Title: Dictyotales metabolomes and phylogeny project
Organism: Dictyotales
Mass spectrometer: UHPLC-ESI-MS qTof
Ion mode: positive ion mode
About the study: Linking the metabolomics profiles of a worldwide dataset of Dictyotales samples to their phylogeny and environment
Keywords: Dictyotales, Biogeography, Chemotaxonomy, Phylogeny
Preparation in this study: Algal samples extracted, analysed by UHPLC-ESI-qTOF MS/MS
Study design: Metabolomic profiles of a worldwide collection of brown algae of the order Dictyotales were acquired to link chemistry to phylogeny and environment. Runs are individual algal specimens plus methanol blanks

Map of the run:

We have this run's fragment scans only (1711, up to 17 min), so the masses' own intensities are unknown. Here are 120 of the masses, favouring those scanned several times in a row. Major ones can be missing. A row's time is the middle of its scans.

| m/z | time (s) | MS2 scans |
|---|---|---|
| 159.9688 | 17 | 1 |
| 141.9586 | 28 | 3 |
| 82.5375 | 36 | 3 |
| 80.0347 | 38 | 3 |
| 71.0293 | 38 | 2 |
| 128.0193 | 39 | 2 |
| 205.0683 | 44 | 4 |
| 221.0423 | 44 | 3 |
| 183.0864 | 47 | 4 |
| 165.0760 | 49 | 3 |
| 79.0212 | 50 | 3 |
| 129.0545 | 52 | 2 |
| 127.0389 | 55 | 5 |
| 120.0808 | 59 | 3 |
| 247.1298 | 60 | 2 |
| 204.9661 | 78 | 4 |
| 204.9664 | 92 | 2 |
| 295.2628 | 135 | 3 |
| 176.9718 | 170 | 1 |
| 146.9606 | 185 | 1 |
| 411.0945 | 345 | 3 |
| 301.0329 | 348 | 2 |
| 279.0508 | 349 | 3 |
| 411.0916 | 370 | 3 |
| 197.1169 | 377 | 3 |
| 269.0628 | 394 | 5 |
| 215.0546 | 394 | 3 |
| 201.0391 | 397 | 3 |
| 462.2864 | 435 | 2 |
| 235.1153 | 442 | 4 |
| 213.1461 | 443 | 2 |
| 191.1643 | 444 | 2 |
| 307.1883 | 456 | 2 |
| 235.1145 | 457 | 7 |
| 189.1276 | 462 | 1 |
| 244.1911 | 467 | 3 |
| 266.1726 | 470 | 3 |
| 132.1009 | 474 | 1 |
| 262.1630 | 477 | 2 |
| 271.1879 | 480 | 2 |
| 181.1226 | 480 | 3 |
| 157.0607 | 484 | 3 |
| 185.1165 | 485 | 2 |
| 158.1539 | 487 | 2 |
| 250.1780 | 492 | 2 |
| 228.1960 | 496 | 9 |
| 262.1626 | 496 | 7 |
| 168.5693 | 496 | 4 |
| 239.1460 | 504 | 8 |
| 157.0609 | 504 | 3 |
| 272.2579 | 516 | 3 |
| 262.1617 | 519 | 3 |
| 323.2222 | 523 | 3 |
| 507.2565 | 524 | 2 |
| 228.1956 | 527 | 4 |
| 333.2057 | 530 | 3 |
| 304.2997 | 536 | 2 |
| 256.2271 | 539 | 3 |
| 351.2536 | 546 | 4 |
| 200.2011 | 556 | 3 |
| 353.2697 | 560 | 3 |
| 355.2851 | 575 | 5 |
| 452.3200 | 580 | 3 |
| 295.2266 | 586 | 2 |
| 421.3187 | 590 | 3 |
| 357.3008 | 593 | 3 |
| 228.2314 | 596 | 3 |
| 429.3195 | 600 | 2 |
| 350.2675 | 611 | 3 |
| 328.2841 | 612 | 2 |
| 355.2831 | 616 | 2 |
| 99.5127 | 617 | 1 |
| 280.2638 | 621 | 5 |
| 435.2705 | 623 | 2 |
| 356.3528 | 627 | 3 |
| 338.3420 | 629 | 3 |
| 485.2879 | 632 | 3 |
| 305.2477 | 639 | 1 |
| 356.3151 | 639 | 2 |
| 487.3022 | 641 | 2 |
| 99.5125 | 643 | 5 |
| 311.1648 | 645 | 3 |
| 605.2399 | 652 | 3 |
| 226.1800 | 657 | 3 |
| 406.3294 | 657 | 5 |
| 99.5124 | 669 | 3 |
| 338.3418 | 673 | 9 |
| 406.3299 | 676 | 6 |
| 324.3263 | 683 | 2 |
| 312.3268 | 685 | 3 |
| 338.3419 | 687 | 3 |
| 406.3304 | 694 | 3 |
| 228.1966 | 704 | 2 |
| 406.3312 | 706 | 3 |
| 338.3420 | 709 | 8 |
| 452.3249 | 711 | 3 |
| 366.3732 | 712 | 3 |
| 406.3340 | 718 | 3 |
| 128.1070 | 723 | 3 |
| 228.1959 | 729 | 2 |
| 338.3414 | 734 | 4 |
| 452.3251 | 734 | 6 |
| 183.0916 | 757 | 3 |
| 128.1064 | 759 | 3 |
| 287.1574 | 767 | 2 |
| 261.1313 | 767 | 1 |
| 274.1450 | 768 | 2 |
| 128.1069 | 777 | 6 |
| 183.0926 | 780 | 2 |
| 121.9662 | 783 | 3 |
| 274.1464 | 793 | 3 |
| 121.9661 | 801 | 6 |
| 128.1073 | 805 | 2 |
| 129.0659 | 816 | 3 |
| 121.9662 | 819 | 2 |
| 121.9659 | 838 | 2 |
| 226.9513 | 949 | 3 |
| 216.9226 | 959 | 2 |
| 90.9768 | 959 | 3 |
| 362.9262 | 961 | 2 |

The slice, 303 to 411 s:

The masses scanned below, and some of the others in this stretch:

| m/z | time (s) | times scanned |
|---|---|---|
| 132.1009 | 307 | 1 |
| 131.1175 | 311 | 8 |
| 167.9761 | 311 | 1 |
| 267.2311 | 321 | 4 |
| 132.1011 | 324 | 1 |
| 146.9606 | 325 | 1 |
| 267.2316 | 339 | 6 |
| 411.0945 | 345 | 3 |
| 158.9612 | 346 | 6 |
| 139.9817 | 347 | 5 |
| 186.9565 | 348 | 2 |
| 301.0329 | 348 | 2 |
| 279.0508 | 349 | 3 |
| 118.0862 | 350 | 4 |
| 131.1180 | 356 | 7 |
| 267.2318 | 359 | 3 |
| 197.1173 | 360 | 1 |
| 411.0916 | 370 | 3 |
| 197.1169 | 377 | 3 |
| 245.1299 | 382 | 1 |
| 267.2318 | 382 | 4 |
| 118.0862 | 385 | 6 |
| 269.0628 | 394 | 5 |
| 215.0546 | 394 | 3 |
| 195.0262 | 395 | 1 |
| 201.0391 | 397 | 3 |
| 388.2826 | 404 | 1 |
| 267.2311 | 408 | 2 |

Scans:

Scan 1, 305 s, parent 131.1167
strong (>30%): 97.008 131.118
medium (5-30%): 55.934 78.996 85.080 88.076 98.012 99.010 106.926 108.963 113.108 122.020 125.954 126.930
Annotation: By mass alone: 88.076 C4H10NO+.

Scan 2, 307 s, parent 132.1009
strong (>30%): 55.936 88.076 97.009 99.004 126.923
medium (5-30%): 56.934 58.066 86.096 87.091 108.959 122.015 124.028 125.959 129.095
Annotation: Ion formula probably C6H14NO2+. This scan alone may not settle the call. Much of the strong signal is not assigned to this ion.

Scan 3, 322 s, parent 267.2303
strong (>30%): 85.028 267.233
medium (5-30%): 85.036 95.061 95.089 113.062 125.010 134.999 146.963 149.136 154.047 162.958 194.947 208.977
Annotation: Ion formula probably C17H31O2+. This scan alone may not settle the call.

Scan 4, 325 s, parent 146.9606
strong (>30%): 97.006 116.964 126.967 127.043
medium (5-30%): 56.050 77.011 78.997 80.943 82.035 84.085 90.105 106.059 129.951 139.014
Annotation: Ion formula probably C2H5Cl2O3+. Another ion of the same compound would help confirm this. Much of the strong signal is not assigned to this ion.

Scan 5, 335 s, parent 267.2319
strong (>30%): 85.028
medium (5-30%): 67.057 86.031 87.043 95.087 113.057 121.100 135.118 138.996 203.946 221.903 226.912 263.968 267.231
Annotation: Ion formula C17H31O2+; adduct and structure open.

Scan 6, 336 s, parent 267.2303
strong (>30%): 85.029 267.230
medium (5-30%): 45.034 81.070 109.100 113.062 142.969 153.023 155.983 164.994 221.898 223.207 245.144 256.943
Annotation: Ion formula C17H31O2+; adduct and structure open. This scan alone may not settle the call. (p = 0.96).
Peaks: 267.230 = C17H31O2+ (precursor) | 223.207 = C15H27O+ | 109.100 = C8H13+ | 85.029 = C4H5O2+ | 81.070 = C6H9+ | 45.034 = C2H5O+
Structure candidates for C17H30O2 [M+H]+, most likely first: Hydroprene, CCOC(=O)C=C(C)C=CCC(C)CCCC(C)C, p=0.44 | Capensifuranone, CCCC(C)CC(C)CC(C)C1OC(=O)C(C)=C1C, p=0.03 | heptadeca-1,11,14-triene-8,9-diol, C=CCCCCCC(O)C(O)CC=CCC=CCC, p=0.03 | none of these, p=0.50

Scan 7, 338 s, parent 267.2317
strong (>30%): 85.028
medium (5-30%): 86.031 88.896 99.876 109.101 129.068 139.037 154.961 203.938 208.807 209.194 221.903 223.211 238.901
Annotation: By mass alone: 109.101 C8H13+, 85.028 C4H5O2+. Tentative formulas, best first: C17H31O2+ 0.21.

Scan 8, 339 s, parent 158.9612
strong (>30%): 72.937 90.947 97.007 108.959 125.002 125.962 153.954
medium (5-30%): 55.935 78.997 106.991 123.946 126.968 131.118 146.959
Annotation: Likely inorganic or metal-containing ion. (p = 0.80)

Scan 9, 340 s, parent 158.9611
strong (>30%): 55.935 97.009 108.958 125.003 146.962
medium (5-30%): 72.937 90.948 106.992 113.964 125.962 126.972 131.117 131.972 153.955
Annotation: Likely inorganic or metal-containing ion. (p = 0.80)

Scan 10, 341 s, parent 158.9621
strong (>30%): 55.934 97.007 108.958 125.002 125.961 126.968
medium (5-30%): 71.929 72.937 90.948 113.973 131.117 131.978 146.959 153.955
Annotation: Likely salt cluster ion. (p = 0.80)

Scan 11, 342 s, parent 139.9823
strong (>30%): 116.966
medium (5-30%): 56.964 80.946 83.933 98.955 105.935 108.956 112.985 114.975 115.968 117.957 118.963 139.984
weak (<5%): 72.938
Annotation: Likely inorganic or metal-containing ion. (p = 0.65)

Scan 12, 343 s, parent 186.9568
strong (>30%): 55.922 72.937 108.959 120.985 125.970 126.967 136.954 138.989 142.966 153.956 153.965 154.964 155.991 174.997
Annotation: Likely inorganic or metal-containing ion. (p = 0.65)

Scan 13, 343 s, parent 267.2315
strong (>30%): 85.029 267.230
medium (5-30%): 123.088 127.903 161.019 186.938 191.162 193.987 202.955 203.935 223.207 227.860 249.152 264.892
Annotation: By mass alone: 85.029 C4H5O2+.

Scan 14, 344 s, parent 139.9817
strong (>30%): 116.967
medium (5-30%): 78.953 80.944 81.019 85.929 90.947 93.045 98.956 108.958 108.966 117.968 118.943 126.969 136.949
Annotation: Likely inorganic or metal-containing ion. (p = 0.65)

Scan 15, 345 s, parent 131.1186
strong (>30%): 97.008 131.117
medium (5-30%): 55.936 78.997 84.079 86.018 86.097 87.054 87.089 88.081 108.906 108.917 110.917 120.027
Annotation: Precursor loses CH3NO to 86.097. By mass alone: 87.054 C3H7N2O+, 86.097 C5H12N+.

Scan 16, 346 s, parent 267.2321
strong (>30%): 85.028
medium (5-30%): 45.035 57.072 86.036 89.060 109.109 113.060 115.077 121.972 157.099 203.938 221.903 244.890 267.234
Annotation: Ion formula probably C17H31O2+. (p = 0.87).
Peaks: 267.234 = C17H31O2+ (precursor) | 113.060 = C6H9O2+ | 85.028 = C4H5O2+
Structure candidates for C17H30O2 [M+H]+, most likely first: Hydroprene, CCOC(=O)C=C(C)C=CCC(C)CCCC(C)C, p=0.23 | none of these, p=0.77

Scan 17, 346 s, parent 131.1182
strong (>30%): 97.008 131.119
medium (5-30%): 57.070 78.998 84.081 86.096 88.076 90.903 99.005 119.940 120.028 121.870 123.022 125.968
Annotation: Ion formula probably C6H15N2O+. This scan alone may not settle the call. Much of the strong signal is not assigned to this ion.

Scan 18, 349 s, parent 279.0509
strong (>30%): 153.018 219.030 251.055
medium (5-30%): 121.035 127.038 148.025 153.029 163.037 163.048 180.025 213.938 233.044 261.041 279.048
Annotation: Ion formula probably C13H11O7+. This scan alone may not settle the call. (p = 0.77).
Peaks: 279.048 = C13H11O7+ (precursor) | 261.041 = C13H9O6+ | 251.055 = C12H11O6+ | 233.044 = C12H9O5+ | 219.030 = C11H7O5+ | 153.018 = C7H5O4+

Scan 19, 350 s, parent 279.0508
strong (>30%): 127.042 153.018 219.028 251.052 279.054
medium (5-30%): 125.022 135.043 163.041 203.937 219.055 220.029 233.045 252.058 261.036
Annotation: Ion formula probably C13H11O7+. This scan alone may not settle the call.

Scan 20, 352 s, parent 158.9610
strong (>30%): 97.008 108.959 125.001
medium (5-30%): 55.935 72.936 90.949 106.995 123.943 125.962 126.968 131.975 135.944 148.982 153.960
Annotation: Likely inorganic or metal-containing ion. (p = 0.80)

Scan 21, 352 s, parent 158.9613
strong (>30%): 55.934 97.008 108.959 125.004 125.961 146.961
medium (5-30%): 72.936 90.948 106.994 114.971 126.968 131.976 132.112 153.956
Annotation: Likely salt cluster ion. (p = 0.80)

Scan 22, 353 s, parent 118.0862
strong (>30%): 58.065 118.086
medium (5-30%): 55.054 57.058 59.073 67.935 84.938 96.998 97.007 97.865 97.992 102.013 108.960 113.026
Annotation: Ion formula C5H12NO2+; adduct and structure open.

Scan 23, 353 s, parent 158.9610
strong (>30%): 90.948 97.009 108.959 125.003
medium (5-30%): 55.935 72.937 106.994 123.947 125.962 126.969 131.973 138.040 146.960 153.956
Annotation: Likely inorganic or metal-containing ion. (p = 0.80)

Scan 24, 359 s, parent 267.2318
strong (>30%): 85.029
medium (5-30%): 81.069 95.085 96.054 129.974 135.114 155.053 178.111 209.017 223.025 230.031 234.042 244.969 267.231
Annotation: Ion formula C17H31O2+; adduct and structure open. (p = 0.91).
Peaks: 267.231 = C17H31O2+ (precursor) | 95.085 = C7H11+ | 85.029 = C4H5O2+ | 81.069 = C6H9+
Structure candidates for C17H30O2 [M+H]+, most likely first: Hydroprene, CCOC(=O)C=C(C)C=CCC(C)CCCC(C)C, p=0.46 | tridecyl but-3-ynoate, C#CCC(=O)OCCCCCCCCCCCCC, p=0.03 | none of these, p=0.51

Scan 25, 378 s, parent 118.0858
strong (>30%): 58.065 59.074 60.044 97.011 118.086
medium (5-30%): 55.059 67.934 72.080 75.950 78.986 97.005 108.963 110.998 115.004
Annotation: Ion formula C5H12NO2+; adduct and structure open. (p = 1.00).
Peaks: 118.086 = C5H12NO2+ (precursor) | 72.080 = C4H10N+ | 60.044 = C2H6NO+ | 58.065 = C3H8N+

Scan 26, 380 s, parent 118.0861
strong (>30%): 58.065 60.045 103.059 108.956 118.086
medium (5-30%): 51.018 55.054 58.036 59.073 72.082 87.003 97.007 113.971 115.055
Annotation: Ion formula C5H12NO2+; adduct and structure open. (p = 1.00).
Peaks: 118.086 = C5H12NO2+ (precursor) | 72.082 = C4H10N+ | 60.045 = C2H6NO+ | 58.065 = C3H8N+ | 55.054 = C4H7+

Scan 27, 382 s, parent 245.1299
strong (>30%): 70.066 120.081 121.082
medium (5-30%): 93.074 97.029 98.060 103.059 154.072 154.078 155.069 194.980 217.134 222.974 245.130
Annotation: Precursor loses CO to 217.134. By mass alone: 120.081 C8H10N+, 98.060 C5H8NO+, 97.029 C5H5O2+.

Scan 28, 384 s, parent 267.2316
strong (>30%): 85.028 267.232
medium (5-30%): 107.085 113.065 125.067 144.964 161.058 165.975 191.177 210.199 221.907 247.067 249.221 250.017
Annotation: Ion formula C17H31O2+; adduct and structure open. (p = 0.98).
Peaks: 267.232 = C17H31O2+ (precursor) | 249.221 = C17H29O+ | 107.085 = C8H11+ | 85.028 = C4H5O2+
Structure candidates for C17H30O2 [M+H]+, most likely first: Hydroprene, CCOC(=O)C=C(C)C=CCC(C)CCCC(C)C, p=0.11 | CC1(C)CCCC2(C)C1CCC1(C)OC(O)CCC12, p=0.03 | none of these, p=0.86

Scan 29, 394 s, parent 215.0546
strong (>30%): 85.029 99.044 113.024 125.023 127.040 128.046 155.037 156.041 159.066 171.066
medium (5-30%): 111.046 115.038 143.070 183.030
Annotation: C9H11O6+; most likely C9H10O6 as [M+H]+. No structure assigned. (p = 0.92).
Peaks: 183.030 = C8H7O5+ | 171.066 = C8H11O4+ | 159.066 = C7H11O4+ | 143.070 = C7H11O3+ | 125.023 = C6H5O3+ | 115.038 = C5H7O3+ | 113.024 = C5H5O3+ | 99.044 = C5H7O2+ | 85.029 = C4H5O2+

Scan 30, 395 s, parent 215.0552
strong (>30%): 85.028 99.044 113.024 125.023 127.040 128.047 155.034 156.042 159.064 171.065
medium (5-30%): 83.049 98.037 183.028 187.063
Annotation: C9H11O6+; most likely C9H10O6 as [M+H]+. No structure assigned. (p = 0.93).
Peaks: 183.028 = C8H7O5+ | 171.065 = C8H11O4+ | 156.042 = C7H8O4+• | 155.034 = C7H7O4+ | 125.023 = C6H5O3+ | 113.024 = C5H5O3+ | 99.044 = C5H7O2+ | 85.028 = C4H5O2+ | 83.049 = C5H7O+

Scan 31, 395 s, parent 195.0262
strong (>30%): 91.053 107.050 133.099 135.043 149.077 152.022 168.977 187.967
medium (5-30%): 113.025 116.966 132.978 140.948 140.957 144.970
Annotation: Unknown.

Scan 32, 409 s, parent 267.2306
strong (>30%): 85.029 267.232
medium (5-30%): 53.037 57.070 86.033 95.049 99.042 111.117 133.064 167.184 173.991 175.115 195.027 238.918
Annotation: Ion formula probably C17H31O2+. (p = 0.87).
Peaks: 267.232 = C17H31O2+ (precursor) | 111.117 = C8H15+ | 95.049 = C6H7O+ | 85.029 = C4H5O2+ | 57.070 = C4H9+

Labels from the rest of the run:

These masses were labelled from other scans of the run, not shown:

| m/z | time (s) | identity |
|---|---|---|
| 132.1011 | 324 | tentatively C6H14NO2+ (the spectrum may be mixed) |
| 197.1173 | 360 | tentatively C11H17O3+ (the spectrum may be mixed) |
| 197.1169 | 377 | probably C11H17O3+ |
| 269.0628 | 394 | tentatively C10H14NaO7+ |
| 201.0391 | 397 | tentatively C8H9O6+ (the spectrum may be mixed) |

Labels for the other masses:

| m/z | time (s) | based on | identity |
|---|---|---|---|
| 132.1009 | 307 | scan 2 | tentatively C6H14NO2+ (the spectrum may be mixed) |
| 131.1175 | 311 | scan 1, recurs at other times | unassigned (perhaps background, or a peak's tail) |
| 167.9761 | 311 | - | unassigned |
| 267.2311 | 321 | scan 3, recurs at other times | tentatively C17H31O2+ (perhaps background, or a peak's tail) |
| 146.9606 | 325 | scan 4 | tentatively C2H5Cl2O3+ (the spectrum may be mixed) |
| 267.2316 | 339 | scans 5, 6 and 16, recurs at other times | probably C17H31O2+ (perhaps background, or a peak's tail) |
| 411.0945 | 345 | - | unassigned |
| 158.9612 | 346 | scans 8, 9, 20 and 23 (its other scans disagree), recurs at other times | probably an inorganic or metal-containing ion (perhaps background, or a peak's tail) |
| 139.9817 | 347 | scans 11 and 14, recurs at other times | probably an inorganic or metal-containing ion (perhaps background, or a peak's tail) |
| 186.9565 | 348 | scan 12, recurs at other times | probably an inorganic or metal-containing ion (perhaps background, or a peak's tail) |
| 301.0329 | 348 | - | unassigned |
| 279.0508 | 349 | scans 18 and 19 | tentatively C13H11O7+ |
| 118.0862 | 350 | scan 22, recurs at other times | probably C5H12NO2+ (perhaps background, or a peak's tail) |
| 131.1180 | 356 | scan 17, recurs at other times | tentatively C6H15N2O+ (the spectrum may be mixed) (perhaps background, or a peak's tail) |
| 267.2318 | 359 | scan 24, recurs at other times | C17H31O2+ (perhaps background, or a peak's tail) |
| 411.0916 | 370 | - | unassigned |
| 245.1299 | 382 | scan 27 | unassigned |
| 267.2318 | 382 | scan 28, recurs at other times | C17H31O2+ (perhaps background, or a peak's tail) |
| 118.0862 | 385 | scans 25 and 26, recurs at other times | C5H12NO2+ (perhaps background, or a peak's tail) |
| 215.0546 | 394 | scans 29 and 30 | probably C9H10O6 [M+H]+ |
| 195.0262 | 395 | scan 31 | unassigned |
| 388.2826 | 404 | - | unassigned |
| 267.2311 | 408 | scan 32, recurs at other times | tentatively C17H31O2+ (perhaps background, or a peak's tail) |